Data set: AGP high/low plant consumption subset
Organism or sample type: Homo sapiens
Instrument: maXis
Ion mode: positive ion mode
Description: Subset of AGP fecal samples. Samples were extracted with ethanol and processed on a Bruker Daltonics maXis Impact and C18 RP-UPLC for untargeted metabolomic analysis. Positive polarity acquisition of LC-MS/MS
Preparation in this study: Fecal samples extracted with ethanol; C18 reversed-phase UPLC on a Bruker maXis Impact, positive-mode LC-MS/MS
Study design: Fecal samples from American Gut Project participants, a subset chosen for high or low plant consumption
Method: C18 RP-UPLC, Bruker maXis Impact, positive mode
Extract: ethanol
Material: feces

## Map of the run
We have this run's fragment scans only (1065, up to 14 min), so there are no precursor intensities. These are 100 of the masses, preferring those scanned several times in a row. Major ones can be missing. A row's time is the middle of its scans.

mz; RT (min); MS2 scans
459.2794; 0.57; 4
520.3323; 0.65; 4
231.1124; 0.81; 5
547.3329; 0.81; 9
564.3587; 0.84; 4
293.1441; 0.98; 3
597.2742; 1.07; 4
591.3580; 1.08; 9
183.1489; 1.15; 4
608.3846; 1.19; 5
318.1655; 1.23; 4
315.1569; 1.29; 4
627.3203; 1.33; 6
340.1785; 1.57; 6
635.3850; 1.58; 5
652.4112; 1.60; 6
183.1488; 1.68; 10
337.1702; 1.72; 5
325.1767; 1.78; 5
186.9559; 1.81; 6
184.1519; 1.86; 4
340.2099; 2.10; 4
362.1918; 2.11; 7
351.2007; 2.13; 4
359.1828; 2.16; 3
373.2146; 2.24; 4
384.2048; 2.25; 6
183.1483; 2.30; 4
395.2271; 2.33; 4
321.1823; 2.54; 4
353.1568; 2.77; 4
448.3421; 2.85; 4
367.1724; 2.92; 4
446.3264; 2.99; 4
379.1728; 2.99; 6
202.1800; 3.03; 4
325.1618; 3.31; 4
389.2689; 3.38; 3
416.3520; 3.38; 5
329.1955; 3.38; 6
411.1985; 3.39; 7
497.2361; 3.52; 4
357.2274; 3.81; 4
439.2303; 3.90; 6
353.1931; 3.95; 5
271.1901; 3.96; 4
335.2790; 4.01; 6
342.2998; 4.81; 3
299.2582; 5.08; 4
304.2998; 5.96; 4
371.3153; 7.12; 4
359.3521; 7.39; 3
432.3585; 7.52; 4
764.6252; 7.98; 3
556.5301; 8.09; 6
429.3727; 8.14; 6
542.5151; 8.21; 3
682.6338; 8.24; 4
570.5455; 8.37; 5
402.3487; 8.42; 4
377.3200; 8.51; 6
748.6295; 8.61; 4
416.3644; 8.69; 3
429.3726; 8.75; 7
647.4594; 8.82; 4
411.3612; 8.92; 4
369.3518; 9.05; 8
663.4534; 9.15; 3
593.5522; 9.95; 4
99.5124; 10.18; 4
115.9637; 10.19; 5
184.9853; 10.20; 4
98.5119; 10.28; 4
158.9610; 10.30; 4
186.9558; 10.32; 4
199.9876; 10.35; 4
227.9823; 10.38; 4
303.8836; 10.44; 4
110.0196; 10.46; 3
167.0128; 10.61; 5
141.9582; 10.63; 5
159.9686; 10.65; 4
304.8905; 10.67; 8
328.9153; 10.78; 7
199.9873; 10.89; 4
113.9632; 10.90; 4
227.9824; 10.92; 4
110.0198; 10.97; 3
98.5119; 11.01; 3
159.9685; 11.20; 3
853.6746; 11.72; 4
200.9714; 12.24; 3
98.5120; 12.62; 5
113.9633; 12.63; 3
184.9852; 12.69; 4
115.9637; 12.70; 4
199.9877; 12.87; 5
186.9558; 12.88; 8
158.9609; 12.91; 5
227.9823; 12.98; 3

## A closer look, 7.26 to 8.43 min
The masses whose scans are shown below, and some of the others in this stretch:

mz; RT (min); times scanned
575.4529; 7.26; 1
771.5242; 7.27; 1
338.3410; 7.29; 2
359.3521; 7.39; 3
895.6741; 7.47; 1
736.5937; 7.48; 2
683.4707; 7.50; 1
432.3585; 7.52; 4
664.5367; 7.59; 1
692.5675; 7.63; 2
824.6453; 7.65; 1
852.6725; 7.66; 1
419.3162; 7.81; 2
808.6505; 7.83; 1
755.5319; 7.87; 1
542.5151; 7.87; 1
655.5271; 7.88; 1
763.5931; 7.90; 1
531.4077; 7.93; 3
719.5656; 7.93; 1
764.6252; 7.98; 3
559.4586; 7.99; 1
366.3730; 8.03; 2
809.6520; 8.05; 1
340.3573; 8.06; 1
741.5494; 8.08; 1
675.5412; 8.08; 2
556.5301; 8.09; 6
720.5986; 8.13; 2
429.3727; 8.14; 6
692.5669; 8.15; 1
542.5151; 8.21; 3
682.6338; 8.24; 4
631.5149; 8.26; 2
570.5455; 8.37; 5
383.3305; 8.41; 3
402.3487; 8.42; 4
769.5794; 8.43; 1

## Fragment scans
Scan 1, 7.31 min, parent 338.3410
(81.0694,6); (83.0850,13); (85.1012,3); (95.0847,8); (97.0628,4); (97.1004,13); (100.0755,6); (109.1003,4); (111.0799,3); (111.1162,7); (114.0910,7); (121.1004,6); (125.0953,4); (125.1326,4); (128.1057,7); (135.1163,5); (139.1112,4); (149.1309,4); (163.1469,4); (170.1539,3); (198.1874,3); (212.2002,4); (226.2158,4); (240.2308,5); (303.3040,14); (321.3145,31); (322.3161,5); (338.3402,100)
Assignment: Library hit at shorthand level: FA 22:1 amide | C22H43NO | [M+H]+. Compound class: fatty acid amide.
Annotated peaks: 81.0694 = C6H9+; 83.0850 = C6H11+; 85.1012 = C6H13+; 95.0847 = C7H11+; 97.1004 = C7H13+; 100.0755 = C5H10NO+; 109.1003 = C8H13+; 111.0799 = C7H11O+; 111.1162 = C8H15+; 114.0910 = C6H12NO+; 121.1004 = C9H13+; 125.0953 = C8H13O+; 125.1326 = C9H17+; 128.1057 = C7H14NO+; 135.1163 = C10H15+; 139.1112 = C9H15O+; 163.1469 = C12H19+; 170.1539 = C10H20NO+; 212.2002 = C13H26NO+; 226.2158 = C14H28NO+; 240.2308 = C15H30NO+ loss of C7H14; 303.3040 = C22H39+ loss of H2O + NH3; 321.3145 = C22H41O+ loss of NH3; 338.3402 = C22H44NO+ precursor

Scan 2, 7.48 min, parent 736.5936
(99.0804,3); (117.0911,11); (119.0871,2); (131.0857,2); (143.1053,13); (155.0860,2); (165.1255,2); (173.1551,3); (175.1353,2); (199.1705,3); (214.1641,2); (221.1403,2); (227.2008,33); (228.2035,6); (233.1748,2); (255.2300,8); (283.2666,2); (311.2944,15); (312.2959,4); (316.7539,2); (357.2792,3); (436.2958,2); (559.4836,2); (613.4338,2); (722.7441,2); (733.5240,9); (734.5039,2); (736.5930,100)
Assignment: By mass alone: 155.0860 C12H11+, 131.0857 C10H11+, 117.0911 C6H13O2+, 99.0804 C6H11O+.

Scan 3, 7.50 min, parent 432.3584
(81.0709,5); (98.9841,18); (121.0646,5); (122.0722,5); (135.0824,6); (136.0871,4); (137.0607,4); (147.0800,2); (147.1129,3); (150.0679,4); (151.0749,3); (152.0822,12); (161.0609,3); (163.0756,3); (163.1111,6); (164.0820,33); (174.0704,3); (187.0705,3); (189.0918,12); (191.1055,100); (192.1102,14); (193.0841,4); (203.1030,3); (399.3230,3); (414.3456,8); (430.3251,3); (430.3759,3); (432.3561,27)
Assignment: Tentative formulas, best first: C26H46N3O2+, score 0.74; C24H51NO3P+, score 0.09. If right, neutral C26H45N3O2, [M+H]+. Assuming C26H46N3O2+: fragment formulas: 414.3456 C26H44N3O+, 191.1055 C12H15O2+, 164.0820 C8H10N3O+, 163.1111 C11H15O+, 152.0822 C7H10N3O+, 121.0646 C8H9O+.

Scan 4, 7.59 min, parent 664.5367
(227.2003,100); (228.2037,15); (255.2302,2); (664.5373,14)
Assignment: C36H74NO9+; most likely C36H70O9 as [M+NH4]+. No structure assigned. Estimated probability 0.93.
Annotated peaks: 227.2003 = C14H27O2+; 664.5373 = C36H74NO9+ precursor

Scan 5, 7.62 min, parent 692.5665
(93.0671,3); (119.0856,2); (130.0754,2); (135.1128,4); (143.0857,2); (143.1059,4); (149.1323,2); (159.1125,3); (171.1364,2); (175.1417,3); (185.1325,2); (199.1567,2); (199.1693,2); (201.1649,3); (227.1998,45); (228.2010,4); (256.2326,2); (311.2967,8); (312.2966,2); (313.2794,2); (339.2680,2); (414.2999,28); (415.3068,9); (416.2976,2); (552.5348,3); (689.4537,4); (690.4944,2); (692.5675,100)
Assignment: By mass alone: 159.1125 C7H15N2O2+, 149.1323 C11H17+, 135.1128 C5H15N2O2+.

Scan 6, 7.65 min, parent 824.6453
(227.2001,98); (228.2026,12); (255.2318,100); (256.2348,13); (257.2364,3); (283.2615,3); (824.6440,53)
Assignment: C44H90NO12+; most likely C44H86O12 as [M+NH4]+. No structure assigned. Estimated probability 0.96. Likely class: Glycerolipids.
Annotated peaks: 227.2001 = C14H27O2+; 255.2318 = C16H31O2+; 824.6440 = C44H90NO12+ precursor
Candidates for C44H86O12 [M+NH4]+, with the chance of each: CCCCCCCCCCCCCC(=O)OCCOCCOCCOCCOCCOCCOCCOCCOCCOC(=O)CCCCCCCCCCC (in silico): 21%; none of these: 79%

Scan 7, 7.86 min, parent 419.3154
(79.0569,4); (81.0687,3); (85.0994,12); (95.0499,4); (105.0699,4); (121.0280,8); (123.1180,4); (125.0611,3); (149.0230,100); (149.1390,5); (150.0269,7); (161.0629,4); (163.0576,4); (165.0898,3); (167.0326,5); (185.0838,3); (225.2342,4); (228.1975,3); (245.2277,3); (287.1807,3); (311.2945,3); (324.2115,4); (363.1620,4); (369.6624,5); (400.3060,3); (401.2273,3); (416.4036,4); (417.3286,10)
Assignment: C26H43O4+; most likely C26H42O4 as [M+H]+. No structure assigned. Estimated probability 0.94. Likely class: Benzene and substituted derivatives.
Annotated peaks: 105.0699 = C8H9+; 121.0280 = C7H5O2+; 149.0230 = C8H5O3+; 167.0326 = C8H7O4+
Candidates for C26H42O4 [M+H]+, with the chance of each: Diisononyl phthalate, CC(C)CCCCCCOC(=O)c1ccccc1C(=O)OCCCCCCC(C)C: 26%; Octyl decyl phthalate, CCCCCCCCCCOC(=O)c1ccccc1C(=O)OCCCCCCCC: 6%; Dinonyl phthalate, CCCCCCCCCOC(=O)c1ccccc1C(=O)OCCCCCCCCC: 5%; bis(4,5-dimethylheptyl) benzene-1,2-dicarboxylate, CCC(C)C(C)CCCOC(=O)c1ccccc1C(=O)OCCCC(C)C(C)CC: 4%; none of these: 59%

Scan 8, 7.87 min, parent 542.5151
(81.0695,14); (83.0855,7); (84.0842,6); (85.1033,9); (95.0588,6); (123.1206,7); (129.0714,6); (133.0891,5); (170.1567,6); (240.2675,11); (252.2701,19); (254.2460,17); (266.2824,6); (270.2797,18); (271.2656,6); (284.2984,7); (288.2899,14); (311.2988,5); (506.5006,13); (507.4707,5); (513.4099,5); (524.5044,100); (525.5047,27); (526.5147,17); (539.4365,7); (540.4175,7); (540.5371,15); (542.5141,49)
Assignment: C33H68NO4+; most likely C33H67NO4 as [M+H]+. No structure assigned. Estimated probability 0.95. Likely class: Sphingolipids.
Annotated peaks: 81.0695 = C6H9+; 83.0855 = C6H11+; 240.2675 = C16H34N+; 254.2460 = C16H32NO+; 266.2824 = C18H36N+; 270.2797 = C17H36NO+; 288.2899 = C17H38NO2+; 524.5044 = C33H66NO3+ loss of H2O; 542.5141 = C33H68NO4+ precursor

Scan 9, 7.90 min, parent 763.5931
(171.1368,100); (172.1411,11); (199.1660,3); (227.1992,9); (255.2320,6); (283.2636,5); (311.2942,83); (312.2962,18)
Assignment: Best ion formula, uncertain: C42H83O11+. Another ion of the same compound would help confirm this. Estimated probability 0.79.
Annotated peaks: 171.1368 = C10H19O2+; 227.1992 = C14H27O2+; 255.2320 = C16H31O2+; 283.2636 = C18H35O2+; 311.2942 = C20H39O2+

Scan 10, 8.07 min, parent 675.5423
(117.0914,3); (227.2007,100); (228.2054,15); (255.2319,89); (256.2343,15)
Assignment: Best ion formula, uncertain: C38H75O9+. Another ion of the same compound would help confirm this. Estimated probability 0.62.
Annotated peaks: 227.2007 = C14H27O2+; 255.2319 = C16H31O2+

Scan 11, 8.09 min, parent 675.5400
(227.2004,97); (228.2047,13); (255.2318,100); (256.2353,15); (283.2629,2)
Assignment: Best ion formula, uncertain: C38H75O9+. Another ion of the same compound would help confirm this. Estimated probability 0.89.
Annotated peaks: 227.2004 = C14H27O2+; 255.2318 = C16H31O2+

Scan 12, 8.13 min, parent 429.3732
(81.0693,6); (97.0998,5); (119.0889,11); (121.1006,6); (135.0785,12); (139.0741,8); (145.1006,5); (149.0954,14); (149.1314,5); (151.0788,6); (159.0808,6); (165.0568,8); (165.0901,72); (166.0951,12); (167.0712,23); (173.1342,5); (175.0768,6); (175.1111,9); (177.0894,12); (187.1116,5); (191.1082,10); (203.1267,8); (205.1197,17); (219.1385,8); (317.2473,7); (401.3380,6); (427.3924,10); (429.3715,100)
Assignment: Composition C29H49O2+; not identified further.

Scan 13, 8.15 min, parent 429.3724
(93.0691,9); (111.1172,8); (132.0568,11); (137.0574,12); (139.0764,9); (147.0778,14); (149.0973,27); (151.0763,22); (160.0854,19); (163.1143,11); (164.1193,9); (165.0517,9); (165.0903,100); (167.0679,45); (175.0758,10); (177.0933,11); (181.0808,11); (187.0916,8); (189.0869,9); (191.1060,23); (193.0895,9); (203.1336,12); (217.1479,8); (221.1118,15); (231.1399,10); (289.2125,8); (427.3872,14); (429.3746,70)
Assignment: By mass alone: 111.1172 C8H15+, 93.0691 C7H9+.

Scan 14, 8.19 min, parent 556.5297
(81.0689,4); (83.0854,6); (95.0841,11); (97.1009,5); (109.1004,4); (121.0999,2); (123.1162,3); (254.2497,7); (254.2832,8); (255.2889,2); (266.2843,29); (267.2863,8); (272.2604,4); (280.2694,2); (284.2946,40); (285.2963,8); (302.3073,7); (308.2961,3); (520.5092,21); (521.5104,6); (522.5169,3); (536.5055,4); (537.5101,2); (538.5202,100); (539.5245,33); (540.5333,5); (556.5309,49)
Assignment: Tentatively the lipid Cer 34:0;O3 (C34H69NO4, [M+H]+). Estimated probability 0.54.
Annotated peaks: 81.0689 = C6H9+; 83.0854 = C6H11+; 97.1009 = C7H13+; 109.1004 = C8H13+; 254.2832 = C17H36N+; 266.2843 = C18H36N+; 284.2946 = C18H38NO+; 520.5092 = C34H66NO2+ loss of 2 H2O; 538.5202 = C34H68NO3+ loss of H2O; 556.5309 = C34H70NO4+ precursor

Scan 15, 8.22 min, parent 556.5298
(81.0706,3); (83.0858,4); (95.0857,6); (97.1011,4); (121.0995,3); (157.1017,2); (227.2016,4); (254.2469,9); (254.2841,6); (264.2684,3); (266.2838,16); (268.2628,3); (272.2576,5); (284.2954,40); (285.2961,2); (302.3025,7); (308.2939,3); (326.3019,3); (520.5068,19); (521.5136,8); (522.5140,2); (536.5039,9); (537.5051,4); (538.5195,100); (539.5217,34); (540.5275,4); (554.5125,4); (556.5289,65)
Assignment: Tentatively the lipid Cer 34:0;O3 (C34H69NO4, [M+H]+). Estimated probability 0.54.
Annotated peaks: 83.0858 = C6H11+; 95.0857 = C7H11+; 254.2469 = C16H32NO+; 254.2841 = C17H36N+; 266.2838 = C18H36N+; 272.2576 = C16H34NO2+; 284.2954 = C18H38NO+; 520.5068 = C34H66NO2+ loss of 2 H2O; 538.5195 = C34H68NO3+ loss of H2O; 556.5289 = C34H70NO4+ precursor

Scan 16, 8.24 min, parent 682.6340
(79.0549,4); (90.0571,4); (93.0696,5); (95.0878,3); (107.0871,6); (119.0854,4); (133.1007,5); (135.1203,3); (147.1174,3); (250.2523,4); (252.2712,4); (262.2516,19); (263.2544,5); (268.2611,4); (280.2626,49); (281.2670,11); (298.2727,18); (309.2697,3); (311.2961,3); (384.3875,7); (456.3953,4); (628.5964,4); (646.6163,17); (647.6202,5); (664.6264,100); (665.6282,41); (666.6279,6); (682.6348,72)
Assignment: Composition C42H84NO5+; not identified further.

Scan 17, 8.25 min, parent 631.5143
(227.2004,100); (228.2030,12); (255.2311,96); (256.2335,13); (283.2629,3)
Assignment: Tentative formulas, best first: C36H71O8+, score 0.55. If right, neutral C36H70O8, [M+H]+. Assuming C36H71O8+: assigned product ions: 255.2311 C16H31O2+, 227.2004 C14H27O2+.

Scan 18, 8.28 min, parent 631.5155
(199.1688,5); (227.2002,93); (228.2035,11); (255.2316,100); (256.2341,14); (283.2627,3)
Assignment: Tentative formulas, best first: C37H67N4O4+, score 0.11.

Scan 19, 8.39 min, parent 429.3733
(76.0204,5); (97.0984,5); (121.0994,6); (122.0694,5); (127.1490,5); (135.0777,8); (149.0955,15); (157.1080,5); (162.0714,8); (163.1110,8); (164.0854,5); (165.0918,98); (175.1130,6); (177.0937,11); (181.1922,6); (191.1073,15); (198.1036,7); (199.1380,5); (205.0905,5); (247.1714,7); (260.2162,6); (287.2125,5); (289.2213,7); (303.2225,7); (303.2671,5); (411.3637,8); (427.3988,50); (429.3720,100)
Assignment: Composition C29H49O2+; not identified further.

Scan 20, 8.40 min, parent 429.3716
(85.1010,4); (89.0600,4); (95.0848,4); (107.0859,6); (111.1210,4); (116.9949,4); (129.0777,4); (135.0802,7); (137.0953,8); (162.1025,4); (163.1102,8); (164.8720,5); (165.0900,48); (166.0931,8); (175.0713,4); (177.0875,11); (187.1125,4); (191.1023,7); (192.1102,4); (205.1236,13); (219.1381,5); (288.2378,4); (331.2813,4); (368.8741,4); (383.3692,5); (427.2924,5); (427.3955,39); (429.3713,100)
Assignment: Composition C29H49O2+; not identified further.

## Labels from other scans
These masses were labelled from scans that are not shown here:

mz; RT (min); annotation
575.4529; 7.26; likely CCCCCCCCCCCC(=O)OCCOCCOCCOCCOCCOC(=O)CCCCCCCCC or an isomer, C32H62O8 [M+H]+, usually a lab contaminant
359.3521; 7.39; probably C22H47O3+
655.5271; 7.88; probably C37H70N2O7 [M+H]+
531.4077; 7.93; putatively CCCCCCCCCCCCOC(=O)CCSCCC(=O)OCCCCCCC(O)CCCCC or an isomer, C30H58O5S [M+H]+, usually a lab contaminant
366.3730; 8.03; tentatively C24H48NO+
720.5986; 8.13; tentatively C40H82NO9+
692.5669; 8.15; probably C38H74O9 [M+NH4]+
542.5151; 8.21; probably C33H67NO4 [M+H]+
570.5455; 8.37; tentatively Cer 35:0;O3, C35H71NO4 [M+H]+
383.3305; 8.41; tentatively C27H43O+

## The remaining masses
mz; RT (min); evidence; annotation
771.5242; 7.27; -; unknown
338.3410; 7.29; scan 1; putatively FA 22:1 amide, C22H43NO [M+H]+, usually a lab contaminant
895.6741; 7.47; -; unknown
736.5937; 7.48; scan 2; unknown
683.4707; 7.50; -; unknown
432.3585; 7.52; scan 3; unknown
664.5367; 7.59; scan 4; probably C36H70O9 [M+NH4]+
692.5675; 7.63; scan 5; unknown
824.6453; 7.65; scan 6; probably C44H86O12 [M+NH4]+
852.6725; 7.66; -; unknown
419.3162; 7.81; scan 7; probably C26H42O4 [M+H]+
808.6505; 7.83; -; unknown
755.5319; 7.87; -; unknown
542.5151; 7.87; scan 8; probably C33H67NO4 [M+H]+
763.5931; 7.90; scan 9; tentatively C42H83O11+
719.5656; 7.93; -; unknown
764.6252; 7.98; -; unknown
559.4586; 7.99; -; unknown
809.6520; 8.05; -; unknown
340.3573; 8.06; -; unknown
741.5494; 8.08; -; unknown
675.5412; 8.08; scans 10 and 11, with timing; probably [M+H]+ of the molecule that gives 692.5669 (C38H74O9)
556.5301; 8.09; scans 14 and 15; tentatively Cer 34:0;O3, C34H69NO4 [M+H]+
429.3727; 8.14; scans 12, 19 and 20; probably C29H49O2+
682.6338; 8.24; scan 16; probably C42H84NO5+
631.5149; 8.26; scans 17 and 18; unknown
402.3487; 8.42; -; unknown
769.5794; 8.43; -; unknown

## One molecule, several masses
- At 8.15 min, 2 masses probably come from one molecule, C38H74O9: 692.5669 [M+NH4]+ and 675.5412 [M+H]+.